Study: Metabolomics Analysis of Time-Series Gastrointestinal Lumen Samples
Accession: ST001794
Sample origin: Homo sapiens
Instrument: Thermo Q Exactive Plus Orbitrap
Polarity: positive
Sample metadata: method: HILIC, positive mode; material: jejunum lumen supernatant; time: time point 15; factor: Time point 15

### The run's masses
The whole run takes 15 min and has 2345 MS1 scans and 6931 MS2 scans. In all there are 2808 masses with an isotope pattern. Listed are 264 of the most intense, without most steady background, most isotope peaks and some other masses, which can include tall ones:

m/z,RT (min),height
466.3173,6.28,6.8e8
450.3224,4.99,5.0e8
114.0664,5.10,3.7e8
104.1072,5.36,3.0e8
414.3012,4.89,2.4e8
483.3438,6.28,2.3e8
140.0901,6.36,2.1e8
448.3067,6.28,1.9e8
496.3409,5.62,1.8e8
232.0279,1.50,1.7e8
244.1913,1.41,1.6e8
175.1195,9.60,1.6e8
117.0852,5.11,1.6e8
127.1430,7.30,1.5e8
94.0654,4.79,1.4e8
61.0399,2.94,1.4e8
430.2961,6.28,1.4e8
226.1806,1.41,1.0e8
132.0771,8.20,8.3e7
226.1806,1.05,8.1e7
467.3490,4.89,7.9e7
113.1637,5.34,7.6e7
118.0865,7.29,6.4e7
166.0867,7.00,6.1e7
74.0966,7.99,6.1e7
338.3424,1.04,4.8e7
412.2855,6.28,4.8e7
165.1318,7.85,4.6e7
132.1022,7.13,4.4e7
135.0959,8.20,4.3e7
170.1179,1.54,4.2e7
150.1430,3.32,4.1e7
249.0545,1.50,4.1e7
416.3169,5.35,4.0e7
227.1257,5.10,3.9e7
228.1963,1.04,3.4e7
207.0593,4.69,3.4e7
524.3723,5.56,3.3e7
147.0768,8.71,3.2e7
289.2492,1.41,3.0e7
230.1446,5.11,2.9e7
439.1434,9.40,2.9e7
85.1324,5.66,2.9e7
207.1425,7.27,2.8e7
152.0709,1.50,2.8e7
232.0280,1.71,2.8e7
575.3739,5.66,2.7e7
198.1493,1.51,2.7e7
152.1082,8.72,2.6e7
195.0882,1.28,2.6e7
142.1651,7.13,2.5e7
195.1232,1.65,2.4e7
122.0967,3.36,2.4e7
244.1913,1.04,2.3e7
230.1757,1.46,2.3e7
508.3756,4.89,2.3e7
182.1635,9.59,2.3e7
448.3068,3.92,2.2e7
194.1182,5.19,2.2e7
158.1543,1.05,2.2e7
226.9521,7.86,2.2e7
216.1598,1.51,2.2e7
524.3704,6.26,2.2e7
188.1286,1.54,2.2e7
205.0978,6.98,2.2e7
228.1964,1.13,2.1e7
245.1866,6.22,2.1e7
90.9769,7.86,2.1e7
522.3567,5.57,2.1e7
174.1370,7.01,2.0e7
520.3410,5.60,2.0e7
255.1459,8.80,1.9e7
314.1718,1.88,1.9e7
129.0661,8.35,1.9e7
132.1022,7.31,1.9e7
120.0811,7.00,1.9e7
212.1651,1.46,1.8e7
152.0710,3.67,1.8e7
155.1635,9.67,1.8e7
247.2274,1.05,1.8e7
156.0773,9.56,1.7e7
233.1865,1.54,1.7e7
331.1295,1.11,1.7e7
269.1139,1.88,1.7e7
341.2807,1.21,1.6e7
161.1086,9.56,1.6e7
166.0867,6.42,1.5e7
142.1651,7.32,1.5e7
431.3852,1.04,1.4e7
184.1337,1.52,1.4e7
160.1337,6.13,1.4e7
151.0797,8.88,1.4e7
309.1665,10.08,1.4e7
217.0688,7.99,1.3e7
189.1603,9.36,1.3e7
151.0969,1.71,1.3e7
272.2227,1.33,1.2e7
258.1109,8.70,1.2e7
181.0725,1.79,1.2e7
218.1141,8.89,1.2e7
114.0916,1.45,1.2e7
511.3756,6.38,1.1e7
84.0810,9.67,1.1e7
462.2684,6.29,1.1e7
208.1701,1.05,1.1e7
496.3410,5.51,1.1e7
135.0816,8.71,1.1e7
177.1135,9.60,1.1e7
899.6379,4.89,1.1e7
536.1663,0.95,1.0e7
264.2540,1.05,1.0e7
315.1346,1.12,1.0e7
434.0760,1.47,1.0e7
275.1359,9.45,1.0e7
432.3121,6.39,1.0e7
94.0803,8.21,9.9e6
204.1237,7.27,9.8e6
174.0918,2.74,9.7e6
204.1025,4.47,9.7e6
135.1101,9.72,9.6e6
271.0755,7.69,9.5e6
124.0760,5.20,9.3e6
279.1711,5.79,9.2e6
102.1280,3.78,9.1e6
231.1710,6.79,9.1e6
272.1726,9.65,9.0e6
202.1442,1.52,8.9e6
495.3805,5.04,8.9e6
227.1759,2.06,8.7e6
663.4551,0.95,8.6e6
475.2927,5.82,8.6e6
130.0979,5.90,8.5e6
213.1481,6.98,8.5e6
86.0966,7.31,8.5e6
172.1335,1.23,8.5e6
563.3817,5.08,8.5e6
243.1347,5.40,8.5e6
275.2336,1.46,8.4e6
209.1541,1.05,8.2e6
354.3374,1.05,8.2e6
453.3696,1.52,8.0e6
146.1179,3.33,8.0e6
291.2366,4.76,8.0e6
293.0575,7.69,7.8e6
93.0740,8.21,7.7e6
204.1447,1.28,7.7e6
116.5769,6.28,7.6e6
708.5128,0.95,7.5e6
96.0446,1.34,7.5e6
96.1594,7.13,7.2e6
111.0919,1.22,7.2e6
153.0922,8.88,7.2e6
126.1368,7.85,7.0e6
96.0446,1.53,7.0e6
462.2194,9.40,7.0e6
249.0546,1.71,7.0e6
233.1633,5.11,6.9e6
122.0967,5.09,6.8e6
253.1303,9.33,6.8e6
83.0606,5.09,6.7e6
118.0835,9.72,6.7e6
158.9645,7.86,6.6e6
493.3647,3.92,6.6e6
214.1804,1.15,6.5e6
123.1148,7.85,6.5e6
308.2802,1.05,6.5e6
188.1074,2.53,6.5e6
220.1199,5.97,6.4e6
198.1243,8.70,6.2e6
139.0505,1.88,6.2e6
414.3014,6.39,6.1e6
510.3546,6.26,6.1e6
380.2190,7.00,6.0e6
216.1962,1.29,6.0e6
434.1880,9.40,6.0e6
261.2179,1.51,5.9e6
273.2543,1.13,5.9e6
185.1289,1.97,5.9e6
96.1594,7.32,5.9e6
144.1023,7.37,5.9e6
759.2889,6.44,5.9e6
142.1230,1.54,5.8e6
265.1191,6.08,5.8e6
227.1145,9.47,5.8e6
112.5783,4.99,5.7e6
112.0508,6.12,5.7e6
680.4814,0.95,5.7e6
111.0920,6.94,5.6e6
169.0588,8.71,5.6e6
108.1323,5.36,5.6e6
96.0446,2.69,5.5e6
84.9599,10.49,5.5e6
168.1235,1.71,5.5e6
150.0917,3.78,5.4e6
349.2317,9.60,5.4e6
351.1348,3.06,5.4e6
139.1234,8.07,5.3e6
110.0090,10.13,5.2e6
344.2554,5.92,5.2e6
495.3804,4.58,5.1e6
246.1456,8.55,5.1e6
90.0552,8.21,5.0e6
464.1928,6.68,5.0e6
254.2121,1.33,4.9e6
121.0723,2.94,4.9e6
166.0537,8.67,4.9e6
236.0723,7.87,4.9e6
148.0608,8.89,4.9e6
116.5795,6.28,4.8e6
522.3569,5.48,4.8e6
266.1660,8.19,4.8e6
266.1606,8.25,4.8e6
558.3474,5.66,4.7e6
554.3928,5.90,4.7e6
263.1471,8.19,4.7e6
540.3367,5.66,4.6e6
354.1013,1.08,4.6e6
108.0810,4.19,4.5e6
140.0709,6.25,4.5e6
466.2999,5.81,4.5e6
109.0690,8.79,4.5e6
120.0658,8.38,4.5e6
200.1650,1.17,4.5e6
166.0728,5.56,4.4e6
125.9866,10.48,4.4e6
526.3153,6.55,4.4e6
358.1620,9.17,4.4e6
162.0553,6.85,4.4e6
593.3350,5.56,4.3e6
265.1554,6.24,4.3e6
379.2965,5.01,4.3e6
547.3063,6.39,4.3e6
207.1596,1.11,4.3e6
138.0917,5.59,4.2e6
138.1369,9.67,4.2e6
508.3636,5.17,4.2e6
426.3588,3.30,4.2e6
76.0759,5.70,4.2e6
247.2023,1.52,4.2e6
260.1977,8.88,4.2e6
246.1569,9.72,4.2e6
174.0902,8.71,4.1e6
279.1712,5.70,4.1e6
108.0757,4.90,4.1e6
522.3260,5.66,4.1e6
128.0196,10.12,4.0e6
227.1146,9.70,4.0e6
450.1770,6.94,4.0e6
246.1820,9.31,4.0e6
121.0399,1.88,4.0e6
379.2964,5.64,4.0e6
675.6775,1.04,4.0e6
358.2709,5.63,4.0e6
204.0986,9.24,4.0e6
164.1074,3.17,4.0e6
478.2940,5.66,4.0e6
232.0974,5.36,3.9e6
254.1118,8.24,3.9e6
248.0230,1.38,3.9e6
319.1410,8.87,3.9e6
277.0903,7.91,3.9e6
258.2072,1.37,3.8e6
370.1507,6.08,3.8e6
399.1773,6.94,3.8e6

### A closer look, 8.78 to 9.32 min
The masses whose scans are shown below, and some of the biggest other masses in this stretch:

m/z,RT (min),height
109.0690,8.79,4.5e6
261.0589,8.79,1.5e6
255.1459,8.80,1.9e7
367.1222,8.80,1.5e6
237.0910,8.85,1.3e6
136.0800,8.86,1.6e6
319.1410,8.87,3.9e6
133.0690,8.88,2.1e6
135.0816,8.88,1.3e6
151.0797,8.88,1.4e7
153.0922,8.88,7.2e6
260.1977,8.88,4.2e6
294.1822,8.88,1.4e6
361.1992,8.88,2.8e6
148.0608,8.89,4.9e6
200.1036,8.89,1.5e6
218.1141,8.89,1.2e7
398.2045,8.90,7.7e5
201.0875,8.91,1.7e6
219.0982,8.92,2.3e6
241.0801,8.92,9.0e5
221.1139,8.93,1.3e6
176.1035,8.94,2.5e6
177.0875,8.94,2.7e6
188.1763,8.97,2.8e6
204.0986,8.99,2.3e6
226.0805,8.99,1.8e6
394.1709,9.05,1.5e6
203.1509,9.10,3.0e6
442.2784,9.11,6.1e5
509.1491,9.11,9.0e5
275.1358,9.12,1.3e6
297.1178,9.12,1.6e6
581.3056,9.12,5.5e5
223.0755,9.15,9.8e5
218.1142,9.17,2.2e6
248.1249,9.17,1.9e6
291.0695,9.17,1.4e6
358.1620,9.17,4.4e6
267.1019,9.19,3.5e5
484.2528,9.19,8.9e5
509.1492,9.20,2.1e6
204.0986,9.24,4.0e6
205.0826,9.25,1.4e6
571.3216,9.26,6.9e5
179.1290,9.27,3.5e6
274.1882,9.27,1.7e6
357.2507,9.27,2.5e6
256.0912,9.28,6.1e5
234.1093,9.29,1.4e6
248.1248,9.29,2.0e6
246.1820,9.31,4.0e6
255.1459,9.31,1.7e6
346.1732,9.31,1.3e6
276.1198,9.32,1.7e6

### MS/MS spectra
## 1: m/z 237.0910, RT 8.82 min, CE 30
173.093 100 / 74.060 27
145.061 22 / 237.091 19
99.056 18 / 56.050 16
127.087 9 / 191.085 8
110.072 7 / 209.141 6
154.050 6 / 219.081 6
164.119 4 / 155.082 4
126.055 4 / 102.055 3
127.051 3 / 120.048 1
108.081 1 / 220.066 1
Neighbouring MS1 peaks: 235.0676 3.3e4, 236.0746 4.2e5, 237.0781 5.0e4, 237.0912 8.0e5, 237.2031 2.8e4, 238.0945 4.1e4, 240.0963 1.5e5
Ion C8H17N2O4S+, likely [M+H]+ of C8H16N2O4S; structure open.
Assigned peaks:
- m/z 237.091 precursor
- m/z 191.085 C7H15N2O2S+
- m/z 173.093 C7H13N2O3+
- m/z 154.050 C7H8NO3+
- m/z 145.061 C5H9N2O3+
- m/z 127.087 C6H11N2O+
- m/z 99.056 C4H7N2O+
- m/z 74.060 C3H8NO+
- m/z 56.050 C3H6N+

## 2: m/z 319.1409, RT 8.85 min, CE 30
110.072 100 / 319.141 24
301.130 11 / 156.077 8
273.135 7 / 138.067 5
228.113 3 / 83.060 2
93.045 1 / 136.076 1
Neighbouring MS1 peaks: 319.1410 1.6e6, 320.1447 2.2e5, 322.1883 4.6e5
[M+H]+ of C15H18N4O4; a weak lead is histidyltyrosine, NC(Cc1cnc[nH]1)C(=O)NC(Cc1ccc(O)cc1)C(=O)O or something close to it. Class: Carboxylic acids and derivatives.
Chance of each structure for C15H18N4O4 [M+H]+:
- histidyltyrosine, NC(Cc1cnc[nH]1)C(=O)NC(Cc1ccc(O)cc1)C(=O)O: 0.35
- other: 0.65
Assigned peaks:
- m/z 319.141 precursor
- m/z 301.130 C15H17N4O3+
- m/z 273.135 C14H17N4O2+
- m/z 156.077 C6H10N3O2+
- m/z 138.067 C6H8N3O+
- m/z 110.072 C5H8N3+

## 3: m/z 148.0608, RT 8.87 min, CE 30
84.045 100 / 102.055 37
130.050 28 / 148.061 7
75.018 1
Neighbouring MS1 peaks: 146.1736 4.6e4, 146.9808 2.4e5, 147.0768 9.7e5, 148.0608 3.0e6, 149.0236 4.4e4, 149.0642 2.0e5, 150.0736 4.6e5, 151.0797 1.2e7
Composition C5H10NO4+; not identified further. Class: Carboxylic acids and derivatives. May be an in-source fragment.
Assigned peaks:
- m/z 148.061 precursor
- m/z 130.050 C5H8NO3+
- m/z 102.055 C4H8NO2+
- m/z 84.045 C4H6NO+

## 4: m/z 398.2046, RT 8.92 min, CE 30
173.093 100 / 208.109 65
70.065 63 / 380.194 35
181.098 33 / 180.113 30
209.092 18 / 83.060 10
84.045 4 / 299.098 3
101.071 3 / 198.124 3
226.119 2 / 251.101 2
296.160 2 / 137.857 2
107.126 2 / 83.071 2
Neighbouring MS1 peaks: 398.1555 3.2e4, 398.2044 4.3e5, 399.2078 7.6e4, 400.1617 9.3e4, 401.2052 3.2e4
Ion C17H28N5O6+, likely [M+H]+ of C17H27N5O6; structure open. Class: Polypeptides.
Chance of each structure for C17H27N5O6 [M+H]+:
- NC(=O)CCC(N)C(=O)N1CCCC1C(=O)N1CCCC1C(=O)NCC(=O)O (in silico): 0.24
- other: 0.76
Assigned peaks:
- m/z 380.194 C17H26N5O5+
- m/z 209.092 C10H13N2O3+
- m/z 208.109 C10H14N3O2+
- m/z 181.098 C9H13N2O2+
- m/z 180.113 C9H14N3O+
- m/z 173.093 C7H13N2O3+
- m/z 83.060 C4H7N2+
- m/z 70.065 C4H8N+

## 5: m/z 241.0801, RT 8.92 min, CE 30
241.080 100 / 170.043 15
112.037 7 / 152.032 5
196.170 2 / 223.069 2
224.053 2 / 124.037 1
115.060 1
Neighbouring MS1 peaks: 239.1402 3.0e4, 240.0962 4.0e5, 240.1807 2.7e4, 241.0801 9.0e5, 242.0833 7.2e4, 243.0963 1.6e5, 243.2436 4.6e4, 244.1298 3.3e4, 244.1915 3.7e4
Ion C8H14N2NaO5+, likely [M+Na]+ of C8H14N2O5; structure open. Class: Carboxylic acids and derivatives.
Chance of each structure for C8H14N2O5 [M+Na]+:
- Alanine glutamate, CC(N)C(=O)NC(CCC(=O)O)C(=O)O: 0.25
- r-glutamyl alanine, CC(NC(=O)C(N)CCC(=O)O)C(=O)O: 0.24
- CC(NC(=O)CCC(N)C(=O)O)C(=O)O: 0.05
- other: 0.46
Assigned peaks:
- m/z 241.080 precursor
- m/z 224.053 C8H11NNaO5+
- m/z 223.069 C8H12N2NaO4+
- m/z 170.043 C5H9NNaO4+
- m/z 152.032 C5H7NNaO3+
- m/z 124.037 C4H7NNaO2+
- m/z 112.037 C3H7NNaO2+

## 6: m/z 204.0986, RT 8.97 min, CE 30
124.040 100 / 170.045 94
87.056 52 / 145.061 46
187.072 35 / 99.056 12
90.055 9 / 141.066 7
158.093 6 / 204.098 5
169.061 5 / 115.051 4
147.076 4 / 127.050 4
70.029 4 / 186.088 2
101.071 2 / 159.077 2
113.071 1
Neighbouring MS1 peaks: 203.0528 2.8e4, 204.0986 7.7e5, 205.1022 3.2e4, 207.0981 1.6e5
[M+H]+ of C7H13N3O4; a weak lead is Asn-Ala, CC(NC(=O)C(N)CC(N)=O)C(=O)O or something close to it.
Assigned peaks:
- m/z 204.098 precursor
- m/z 187.072 C7H11N2O4+
- m/z 169.061 C7H9N2O3+
- m/z 158.093 C6H12N3O2+
- m/z 147.076 C5H11N2O3+
- m/z 145.061 C5H9N2O3+
- m/z 141.066 C6H9N2O2+
- m/z 127.050 C5H7N2O2+
- m/z 124.040 C6H6NO2+
- m/z 115.051 C4H7N2O2+
- m/z 99.056 C4H7N2O+
- m/z 90.055 C3H8NO2+
- m/z 87.056 C3H7N2O+

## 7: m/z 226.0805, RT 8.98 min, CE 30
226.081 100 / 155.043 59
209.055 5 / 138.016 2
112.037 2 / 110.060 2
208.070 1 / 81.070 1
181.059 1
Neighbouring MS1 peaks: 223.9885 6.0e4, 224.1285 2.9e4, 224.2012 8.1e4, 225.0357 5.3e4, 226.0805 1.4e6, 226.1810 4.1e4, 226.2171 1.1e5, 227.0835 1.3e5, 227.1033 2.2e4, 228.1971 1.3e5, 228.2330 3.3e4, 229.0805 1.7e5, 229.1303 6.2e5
Elutes with scan 6, and the two masses fit one molecule, C7H13N3O4, as [M+H]+ there and [M+Na]+ here. So this ion is probably C7H13N3NaO4+.
Chance of each structure for C7H13N3O4 [M+Na]+:
- ala-asn, CC(N)C(=O)NC(CC(N)=O)C(=O)O: 0.26
- Asn-Ala, CC(NC(=O)C(N)CC(N)=O)C(=O)O: 0.07
- other: 0.67
Assigned peaks:
- m/z 226.081 precursor
- m/z 209.055 C7H10N2NaO4+
- m/z 155.043 C4H8N2NaO3+

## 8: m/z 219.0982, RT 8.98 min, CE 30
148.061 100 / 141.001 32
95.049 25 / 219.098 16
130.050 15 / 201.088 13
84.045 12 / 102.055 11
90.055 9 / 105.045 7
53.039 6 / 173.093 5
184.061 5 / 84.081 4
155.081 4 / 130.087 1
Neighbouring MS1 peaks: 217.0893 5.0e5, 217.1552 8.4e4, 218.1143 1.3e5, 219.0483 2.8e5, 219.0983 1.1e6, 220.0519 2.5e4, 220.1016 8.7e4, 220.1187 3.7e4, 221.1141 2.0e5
Comes out with scan 5, and the two masses fit one molecule, C8H14N2O5, as [M+Na]+ there and [M+H]+ here. [M+H]+ of C8H14N2O5; probably Alanine glutamate, CC(N)C(=O)NC(CCC(=O)O)C(=O)O or a near isomer. Class: Carboxylic acids and derivatives.
Assigned peaks:
- m/z 219.098 precursor
- m/z 201.088 C8H13N2O4+
- m/z 184.061 C8H10NO4+
- m/z 173.093 C7H13N2O3+
- m/z 148.061 C5H10NO4+
- m/z 130.050 C5H8NO3+
- m/z 105.045 C6H5N2+
- m/z 102.055 C4H8NO2+
- m/z 95.049 C6H7O+
- m/z 90.055 C3H8NO2+
- m/z 84.045 C4H6NO+
- m/z 53.039 C4H5+

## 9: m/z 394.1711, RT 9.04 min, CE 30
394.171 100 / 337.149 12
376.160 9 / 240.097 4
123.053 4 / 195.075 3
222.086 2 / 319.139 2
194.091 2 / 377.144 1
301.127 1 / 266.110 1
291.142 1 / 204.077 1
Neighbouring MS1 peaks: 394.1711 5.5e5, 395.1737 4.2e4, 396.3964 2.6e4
Ion C15H25N5NaO6+, likely [M+Na]+ of C15H25N5O6; structure open.
Chance of each structure for C15H25N5O6 [M+Na]+:
- CC(NC(=O)C(N)CCC(N)=O)C(=O)N1CCCC1C(=O)NCC(=O)O (in silico): 0.23
- other: 0.77
Assigned peaks:
- m/z 394.171 precursor
- m/z 377.144 C15H22N4NaO6+
- m/z 376.160 C15H23N5NaO5+
- m/z 337.149 C13H22N4NaO5+
- m/z 319.139 C13H20N4NaO4+
- m/z 266.110 C7H16N5O6+
- m/z 240.097 C8H15N3NaO4+
- m/z 222.086 C8H13N3NaO3+
- m/z 204.077 C10H10N3O2+
- m/z 195.075 C7H12N2NaO3+
- m/z 194.091 C7H13N3NaO2+
- m/z 123.053 C4H8N2NaO+

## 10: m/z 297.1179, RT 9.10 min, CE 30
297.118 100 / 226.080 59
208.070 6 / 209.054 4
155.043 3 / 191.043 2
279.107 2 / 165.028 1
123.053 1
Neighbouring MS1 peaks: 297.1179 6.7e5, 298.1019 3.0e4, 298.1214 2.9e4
Ion C10H18N4NaO5+, likely [M+Na]+ of C10H18N4O5; structure open.
Chance of each structure for C10H18N4O5 [M+Na]+:
- Ala-Asn-Ala, CC(N)C(=O)NC(CC(N)=O)C(=O)NC(C)C(=O)O: 0.22
- other: 0.78
Assigned peaks:
- m/z 297.118 precursor
- m/z 226.080 C7H13N3NaO4+
- m/z 209.054 C7H10N2NaO4+
- m/z 208.070 C7H11N3NaO3+
- m/z 191.043 C7H8N2NaO3+
- m/z 155.043 C4H8N2NaO3+

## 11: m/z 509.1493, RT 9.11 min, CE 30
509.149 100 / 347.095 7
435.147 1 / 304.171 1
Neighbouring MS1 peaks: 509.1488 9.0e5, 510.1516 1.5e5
Composition C18H30NaO15+; not identified further.
Assigned peaks:
- m/z 509.149 precursor
- m/z 347.095 C12H20NaO10+

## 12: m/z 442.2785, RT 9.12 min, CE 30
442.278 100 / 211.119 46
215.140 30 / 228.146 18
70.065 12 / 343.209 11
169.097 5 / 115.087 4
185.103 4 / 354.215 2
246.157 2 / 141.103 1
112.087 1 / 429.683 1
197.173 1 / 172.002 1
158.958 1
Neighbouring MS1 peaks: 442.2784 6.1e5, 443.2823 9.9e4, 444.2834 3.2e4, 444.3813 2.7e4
Low-mass fragments fit 169.097 C8H13N2O2+, 70.065 C4H8N+. Candidate ion formulas, none certain: C19H36N7O5+ 0.20. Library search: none.

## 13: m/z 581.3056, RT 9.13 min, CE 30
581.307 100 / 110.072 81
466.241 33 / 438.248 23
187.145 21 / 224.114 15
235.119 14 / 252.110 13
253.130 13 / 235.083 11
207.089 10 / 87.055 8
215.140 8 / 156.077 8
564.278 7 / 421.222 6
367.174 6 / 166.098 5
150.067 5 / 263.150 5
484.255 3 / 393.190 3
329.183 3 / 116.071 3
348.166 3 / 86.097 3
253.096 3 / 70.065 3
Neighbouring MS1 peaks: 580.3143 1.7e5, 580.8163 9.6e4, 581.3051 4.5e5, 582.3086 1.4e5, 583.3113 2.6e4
Ion C25H41N8O8+, likely [M+H]+ of C25H40N8O8; structure open.
Chance of each structure for C25H40N8O8 [M+H]+:
- CC(C)CC(NC(=O)C(N)C(C)O)C(=O)NC(CC(N)=O)C(=O)NC(Cc1cnc[nH]1)C(=O)N1CCCC1C(=O)O (in silico): 0.06
- CCC(C)C(NC(=O)C(N)C(C)O)C(=O)NC(CC(N)=O)C(=O)NC(Cc1cnc[nH]1)C(=O)N1CCCC1C(=O)O (in silico): 0.04
- other: 0.90
Assigned peaks:
- m/z 581.307 precursor
- m/z 564.278 C25H38N7O8+
- m/z 466.241 C20H32N7O6+
- m/z 438.248 C19H32N7O5+
- m/z 367.174 C15H23N6O5+
- m/z 253.130 C11H17N4O3+
- m/z 252.110 C10H14N5O3+
- m/z 235.119 C11H15N4O2+
- m/z 235.083 C10H11N4O3+
- m/z 215.140 C10H19N2O3+
- m/z 207.089 C9H11N4O2+
- m/z 187.145 C9H19N2O2+
- m/z 166.098 C8H12N3O+
- m/z 156.077 C6H10N3O2+
- m/z 150.067 C7H8N3O+
- m/z 110.072 C5H8N3+
- m/z 87.055 C3H7N2O+

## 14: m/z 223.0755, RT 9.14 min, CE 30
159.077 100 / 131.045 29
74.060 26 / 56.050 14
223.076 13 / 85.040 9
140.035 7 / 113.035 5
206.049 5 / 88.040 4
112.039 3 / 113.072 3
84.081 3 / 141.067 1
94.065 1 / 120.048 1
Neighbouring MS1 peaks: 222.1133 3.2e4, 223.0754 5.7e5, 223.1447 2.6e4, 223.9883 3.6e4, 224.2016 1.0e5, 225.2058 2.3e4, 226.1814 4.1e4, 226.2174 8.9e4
Ion C7H15N2O4S+, likely [M+H]+ of C7H14N2O4S; structure open.
Chance of each structure for C7H14N2O4S [M+H]+:
- 2-[[(2S)-2-amino-4-methylsulfinylbutanoyl]amino]acetic acid, CS(=O)CCC(N)C(=O)NCC(=O)O (in silico): 0.17
- other: 0.83
Assigned peaks:
- m/z 223.076 precursor
- m/z 206.049 C7H12NO4S+
- m/z 159.077 C6H11N2O3+
- m/z 140.035 C6H6NO3+
- m/z 131.045 C4H7N2O3+
- m/z 113.035 C4H5N2O2+
- m/z 88.040 C3H6NO2+
- m/z 85.040 C3H5N2O+
- m/z 74.060 C3H8NO+
- m/z 56.050 C3H6N+

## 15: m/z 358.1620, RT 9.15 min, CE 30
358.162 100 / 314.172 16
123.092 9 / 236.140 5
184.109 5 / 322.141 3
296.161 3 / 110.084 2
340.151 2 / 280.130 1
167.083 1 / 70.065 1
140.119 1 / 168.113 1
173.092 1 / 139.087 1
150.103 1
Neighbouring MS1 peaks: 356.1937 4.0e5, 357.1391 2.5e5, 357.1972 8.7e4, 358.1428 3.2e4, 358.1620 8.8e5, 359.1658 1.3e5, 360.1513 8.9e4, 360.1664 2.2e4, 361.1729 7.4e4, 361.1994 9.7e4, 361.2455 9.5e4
Composition C15H24N3O7+; not identified further.
Assigned peaks:
- m/z 358.162 precursor
- m/z 340.151 C15H22N3O6+
- m/z 322.141 C15H20N3O5+
- m/z 314.172 C14H24N3O5+
- m/z 296.161 C14H22N3O4+
- m/z 280.130 C13H18N3O4+
- m/z 236.140 C12H18N3O2+
- m/z 184.109 C8H14N3O2+
- m/z 173.092 C7H13N2O3+
- m/z 168.113 C8H14N3O+
- m/z 167.083 C8H11N2O2+
- m/z 140.119 C7H14N3+
- m/z 123.092 C7H11N2+
- m/z 70.065 C4H8N+

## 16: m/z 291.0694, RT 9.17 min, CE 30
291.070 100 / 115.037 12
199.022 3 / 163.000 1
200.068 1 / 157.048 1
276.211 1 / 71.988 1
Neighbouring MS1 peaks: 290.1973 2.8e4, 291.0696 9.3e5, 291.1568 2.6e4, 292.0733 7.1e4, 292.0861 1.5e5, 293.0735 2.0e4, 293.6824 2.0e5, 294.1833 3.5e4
Ion C9H16NaO9+, likely [M+Na]+ of C9H16O9; structure open.
Chance of each structure for C9H16O9 [M+Na]+:
- O=C(O)C1OC(OCC(O)CO)C(O)C(O)C1O (in silico): 0.09
- O=C(O)C1OC(OC(CO)CO)C(O)C(O)C1O (in silico): 0.08
- other: 0.83
Assigned peaks:
- m/z 291.070 precursor
- m/z 199.022 C6H8NaO6+
- m/z 157.048 C5H10NaO4+
- m/z 115.037 C3H8NaO3+

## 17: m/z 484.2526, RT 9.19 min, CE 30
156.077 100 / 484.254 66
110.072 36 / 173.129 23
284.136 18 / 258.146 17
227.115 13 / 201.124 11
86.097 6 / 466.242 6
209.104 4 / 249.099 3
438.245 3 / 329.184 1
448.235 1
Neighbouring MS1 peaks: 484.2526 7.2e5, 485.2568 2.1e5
Ion C20H34N7O7+, likely [M+H]+ of C20H33N7O7; structure open. Class: Polypeptides.
Assigned peaks:
- m/z 484.254 precursor
- m/z 466.242 C20H32N7O6+
- m/z 284.136 C11H18N5O4+
- m/z 258.146 C11H20N3O4+
- m/z 227.115 C9H15N4O3+
- m/z 201.124 C9H17N2O3+
- m/z 173.129 C8H17N2O2+
- m/z 156.077 C6H10N3O2+
- m/z 110.072 C5H8N3+
- m/z 86.097 C5H12N+

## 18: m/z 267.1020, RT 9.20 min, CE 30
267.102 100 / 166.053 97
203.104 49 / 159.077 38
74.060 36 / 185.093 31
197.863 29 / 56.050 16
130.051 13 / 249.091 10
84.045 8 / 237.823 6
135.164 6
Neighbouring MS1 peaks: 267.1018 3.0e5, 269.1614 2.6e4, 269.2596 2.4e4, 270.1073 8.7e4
Ion C9H19N2O5S+, likely [M+H]+ of C9H18N2O5S; structure open. Class: Carboxylic acids and derivatives.
Chance of each structure for C9H18N2O5S [M+H]+:
- CC(O)C(N)C(=O)NC(CCS(C)=O)C(=O)O: 0.20
- CC(O)C(NC(=O)C(N)CCS(C)=O)C(=O)O (in silico): 0.07
- other: 0.73
Assigned peaks:
- m/z 267.102 precursor
- m/z 249.091 C9H17N2O4S+
- m/z 203.104 C8H15N2O4+
- m/z 185.093 C8H13N2O3+
- m/z 166.053 C5H12NO3S+
- m/z 159.077 C6H11N2O3+
- m/z 130.051 C5H8NO3+
- m/z 84.045 C4H6NO+
- m/z 74.060 C3H8NO+
- m/z 56.050 C3H6N+

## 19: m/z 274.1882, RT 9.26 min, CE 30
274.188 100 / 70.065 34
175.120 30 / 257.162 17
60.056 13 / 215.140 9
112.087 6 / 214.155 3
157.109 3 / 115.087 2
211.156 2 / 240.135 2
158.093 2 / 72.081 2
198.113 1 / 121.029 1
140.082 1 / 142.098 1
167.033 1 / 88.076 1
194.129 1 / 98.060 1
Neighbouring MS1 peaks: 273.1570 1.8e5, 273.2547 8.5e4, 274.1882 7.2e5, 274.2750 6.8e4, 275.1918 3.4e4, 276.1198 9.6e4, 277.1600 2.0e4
Ion C11H24N5O3+, likely [M+H]+ of C11H23N5O3; structure open. Class: Carboxylic acids and derivatives.
Chance of each structure for C11H23N5O3 [M+H]+:
- Arg-Val, CC(C)C(NC(=O)C(N)CCCNC(=N)N)C(=O)O: 0.20
- other: 0.80
Assigned peaks:
- m/z 274.188 precursor
- m/z 257.162 C11H21N4O3+
- m/z 215.140 C10H19N2O3+
- m/z 214.155 C10H20N3O2+
- m/z 211.156 C10H19N4O+
- m/z 175.120 C6H15N4O2+
- m/z 158.093 C6H12N3O2+
- m/z 157.109 C6H13N4O+
- m/z 115.087 C5H11N2O+
- m/z 112.087 C5H10N3+
- m/z 72.081 C4H10N+
- m/z 70.065 C4H8N+

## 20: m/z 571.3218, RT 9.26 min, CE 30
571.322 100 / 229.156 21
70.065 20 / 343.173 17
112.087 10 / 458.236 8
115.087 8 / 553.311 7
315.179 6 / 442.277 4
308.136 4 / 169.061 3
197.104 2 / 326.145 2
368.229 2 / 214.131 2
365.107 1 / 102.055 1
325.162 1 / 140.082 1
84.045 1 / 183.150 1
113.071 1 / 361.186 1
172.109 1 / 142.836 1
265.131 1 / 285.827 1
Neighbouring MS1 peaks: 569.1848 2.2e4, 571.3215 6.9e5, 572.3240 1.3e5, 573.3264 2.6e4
Ion C24H43N8O8+, likely [M+H]+ of C24H42N8O8; structure open. Class: Polypeptides.
Assigned peaks:
- m/z 571.322 precursor
- m/z 553.311 C24H41N8O7+
- m/z 458.236 C18H32N7O7+
- m/z 361.186 C17H29O8+
- m/z 343.173 C13H23N6O5+
- m/z 326.145 C11H18N8O4+•
- m/z 315.179 C12H23N6O4+
- m/z 265.131 C12H17N4O3+
- m/z 229.156 C11H21N2O3+
- m/z 214.131 C8H16N5O2+
- m/z 197.104 C8H13N4O2+
- m/z 183.150 C10H19N2O+
- m/z 172.109 C7H14N3O2+
- m/z 169.061 C7H9N2O3+
- m/z 140.082 C6H10N3O+
- m/z 115.087 C5H11N2O+
- m/z 113.071 C5H9N2O+
- m/z 112.087 C5H10N3+
- m/z 102.055 C4H8NO2+
- m/z 84.045 C4H6NO+
- m/z 70.065 C4H8N+

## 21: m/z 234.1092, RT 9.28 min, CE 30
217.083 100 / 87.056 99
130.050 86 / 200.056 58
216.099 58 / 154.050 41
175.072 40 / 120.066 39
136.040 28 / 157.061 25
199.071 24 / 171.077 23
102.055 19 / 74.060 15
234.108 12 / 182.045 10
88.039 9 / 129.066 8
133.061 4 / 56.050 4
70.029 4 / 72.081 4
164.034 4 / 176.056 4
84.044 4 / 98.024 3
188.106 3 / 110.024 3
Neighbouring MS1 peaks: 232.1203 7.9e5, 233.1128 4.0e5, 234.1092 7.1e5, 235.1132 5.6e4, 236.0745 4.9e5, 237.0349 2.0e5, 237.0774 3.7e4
[M+H]+ of C8H15N3O5; a weak lead is Asn-Thr, CC(O)C(NC(=O)C(N)CC(N)=O)C(=O)O or something close to it. Class: Carboxylic acids and derivatives.
Assigned peaks:
- m/z 234.108 precursor
- m/z 217.083 C8H13N2O5+
- m/z 216.099 C8H14N3O4+
- m/z 199.071 C8H11N2O4+
- m/z 175.072 C6H11N2O4+
- m/z 171.077 C7H11N2O3+
- m/z 157.061 C6H9N2O3+
- m/z 154.050 C7H8NO3+
- m/z 136.040 C7H6NO2+
- m/z 133.061 C4H9N2O3+
- m/z 130.050 C5H8NO3+
- m/z 129.066 C5H9N2O2+
- m/z 120.066 C4H10NO3+
- m/z 102.055 C4H8NO2+
- m/z 88.039 C3H6NO2+
- m/z 87.056 C3H7N2O+
- m/z 74.060 C3H8NO+
- m/z 70.029 C3H4NO+
- m/z 56.050 C3H6N+

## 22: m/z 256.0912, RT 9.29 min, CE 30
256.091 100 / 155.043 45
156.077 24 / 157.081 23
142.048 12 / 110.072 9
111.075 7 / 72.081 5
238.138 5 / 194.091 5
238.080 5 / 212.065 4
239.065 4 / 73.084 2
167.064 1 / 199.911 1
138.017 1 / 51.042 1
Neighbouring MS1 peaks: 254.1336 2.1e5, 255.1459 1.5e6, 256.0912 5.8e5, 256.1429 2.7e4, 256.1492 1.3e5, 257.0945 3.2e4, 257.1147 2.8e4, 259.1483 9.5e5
Appears at about the same time as scan 21, and together they fit one molecule, C8H15N3O5, as [M+H]+ there and [M+Na]+ here. That would make the ion C8H15N3NaO5+.
Chance of each structure for C8H15N3O5 [M+Na]+:
- Asn-Thr, CC(O)C(NC(=O)C(N)CC(N)=O)C(=O)O: 0.15
- other: 0.85
Assigned peaks:
- m/z 256.091 precursor
- m/z 239.065 C8H12N2NaO5+
- m/z 238.080 C8H13N3NaO4+
- m/z 212.065 C6H11N3NaO4+
- m/z 194.091 C7H13N3NaO2+
- m/z 156.077 C6H10N3O2+
- m/z 155.043 C4H8N2NaO3+
- m/z 142.048 C4H9NNaO3+
- m/z 110.072 C5H8N3+
- m/z 72.081 C4H10N+

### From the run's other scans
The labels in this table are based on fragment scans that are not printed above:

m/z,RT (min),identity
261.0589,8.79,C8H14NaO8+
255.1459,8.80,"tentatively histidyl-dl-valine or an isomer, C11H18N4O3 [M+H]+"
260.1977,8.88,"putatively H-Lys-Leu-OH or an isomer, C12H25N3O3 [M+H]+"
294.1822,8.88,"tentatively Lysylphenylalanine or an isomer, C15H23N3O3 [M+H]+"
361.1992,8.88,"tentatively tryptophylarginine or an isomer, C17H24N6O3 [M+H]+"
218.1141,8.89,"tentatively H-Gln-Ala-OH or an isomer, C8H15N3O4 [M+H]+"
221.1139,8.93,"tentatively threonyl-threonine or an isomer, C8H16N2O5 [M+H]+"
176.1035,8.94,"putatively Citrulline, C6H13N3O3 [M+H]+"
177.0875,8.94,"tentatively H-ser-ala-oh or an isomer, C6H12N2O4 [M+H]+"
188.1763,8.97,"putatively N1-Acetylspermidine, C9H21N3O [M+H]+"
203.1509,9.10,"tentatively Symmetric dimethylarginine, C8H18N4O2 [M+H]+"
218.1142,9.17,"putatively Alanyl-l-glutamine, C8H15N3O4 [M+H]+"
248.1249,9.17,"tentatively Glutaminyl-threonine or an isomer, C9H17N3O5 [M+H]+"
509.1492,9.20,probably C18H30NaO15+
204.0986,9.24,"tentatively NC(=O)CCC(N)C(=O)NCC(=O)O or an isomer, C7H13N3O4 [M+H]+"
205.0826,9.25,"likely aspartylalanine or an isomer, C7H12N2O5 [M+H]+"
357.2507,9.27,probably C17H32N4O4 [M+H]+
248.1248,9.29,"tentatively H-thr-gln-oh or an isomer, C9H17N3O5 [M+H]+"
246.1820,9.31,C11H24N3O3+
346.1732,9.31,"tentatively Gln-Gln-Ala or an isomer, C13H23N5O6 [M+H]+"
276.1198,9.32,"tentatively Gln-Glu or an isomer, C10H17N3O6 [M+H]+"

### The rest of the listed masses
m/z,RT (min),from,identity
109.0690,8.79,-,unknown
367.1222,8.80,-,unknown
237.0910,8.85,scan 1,probably C8H16N2O4S [M+H]+
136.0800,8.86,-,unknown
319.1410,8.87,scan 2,"tentatively histidyltyrosine or an isomer, C15H18N4O4 [M+H]+"
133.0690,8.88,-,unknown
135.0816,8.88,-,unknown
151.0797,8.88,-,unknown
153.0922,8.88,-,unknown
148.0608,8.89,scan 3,C5H10NO4+
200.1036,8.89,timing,probably [M+H-H2O]+ of the molecule that gives 218.1141 (tentatively H-Gln-Ala-OH or an isomer)
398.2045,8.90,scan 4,probably C17H27N5O6 [M+H]+
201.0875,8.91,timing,probably [M+H-H2O]+ of the molecule that gives 219.0982 (likely Alanine glutamate or an isomer)
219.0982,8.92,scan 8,"likely Alanine glutamate or an isomer, C8H14N2O5 [M+H]+"
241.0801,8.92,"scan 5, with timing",probably [M+Na]+ of the molecule that gives 219.0982 (likely Alanine glutamate or an isomer)
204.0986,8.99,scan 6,"tentatively Asn-Ala or an isomer, C7H13N3O4 [M+H]+"
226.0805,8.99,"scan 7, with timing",probably [M+Na]+ of the molecule that gives 204.0986 (tentatively Asn-Ala or an isomer)
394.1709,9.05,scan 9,probably C15H25N5O6 [M+Na]+
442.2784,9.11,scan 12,unknown
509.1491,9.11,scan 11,C18H30NaO15+
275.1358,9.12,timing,probably [M+H]+ of the molecule that gives 297.1178 (C10H18N4O5)
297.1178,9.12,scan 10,probably C10H18N4O5 [M+Na]+
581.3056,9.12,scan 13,probably C25H40N8O8 [M+H]+
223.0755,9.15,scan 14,probably C7H14N2O4S [M+H]+
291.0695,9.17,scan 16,probably C9H16O9 [M+Na]+
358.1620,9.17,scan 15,C15H24N3O7+
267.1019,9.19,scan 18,probably C9H18N2O5S [M+H]+
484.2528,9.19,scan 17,probably C20H33N7O7 [M+H]+
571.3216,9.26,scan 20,probably C24H42N8O8 [M+H]+
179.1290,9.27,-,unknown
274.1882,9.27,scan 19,probably C11H23N5O3 [M+H]+
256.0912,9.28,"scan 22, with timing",probably [M+Na]+ of the molecule that gives 234.1093 (tentatively Asn-Thr or an isomer)
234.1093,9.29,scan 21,"tentatively Asn-Thr or an isomer, C8H15N3O5 [M+H]+"
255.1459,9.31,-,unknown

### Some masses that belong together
- At 8.89 min, 2 masses probably come from one molecule, tentatively H-Gln-Ala-OH or an isomer (C8H15N3O4): 218.1141 [M+H]+ and 200.1036 [M+H-H2O]+.
- At 8.92 min, 3 masses probably come from one molecule, likely Alanine glutamate or an isomer (C8H14N2O5): 219.0982 [M+H]+, 241.0801 [M+Na]+ and 201.0875 [M+H-H2O]+.
- At 8.99 min, 2 masses probably come from one molecule, tentatively Asn-Ala or an isomer (C7H13N3O4): 204.0986 [M+H]+ and 226.0805 [M+Na]+.
- At 9.12 min, 2 masses probably come from one molecule, C10H18N4O5: 297.1178 [M+Na]+ and 275.1358 [M+H]+.
- At 9.29 min, 2 masses probably come from one molecule, tentatively Asn-Thr or an isomer (C8H15N3O5): 234.1093 [M+H]+ and 256.0912 [M+Na]+.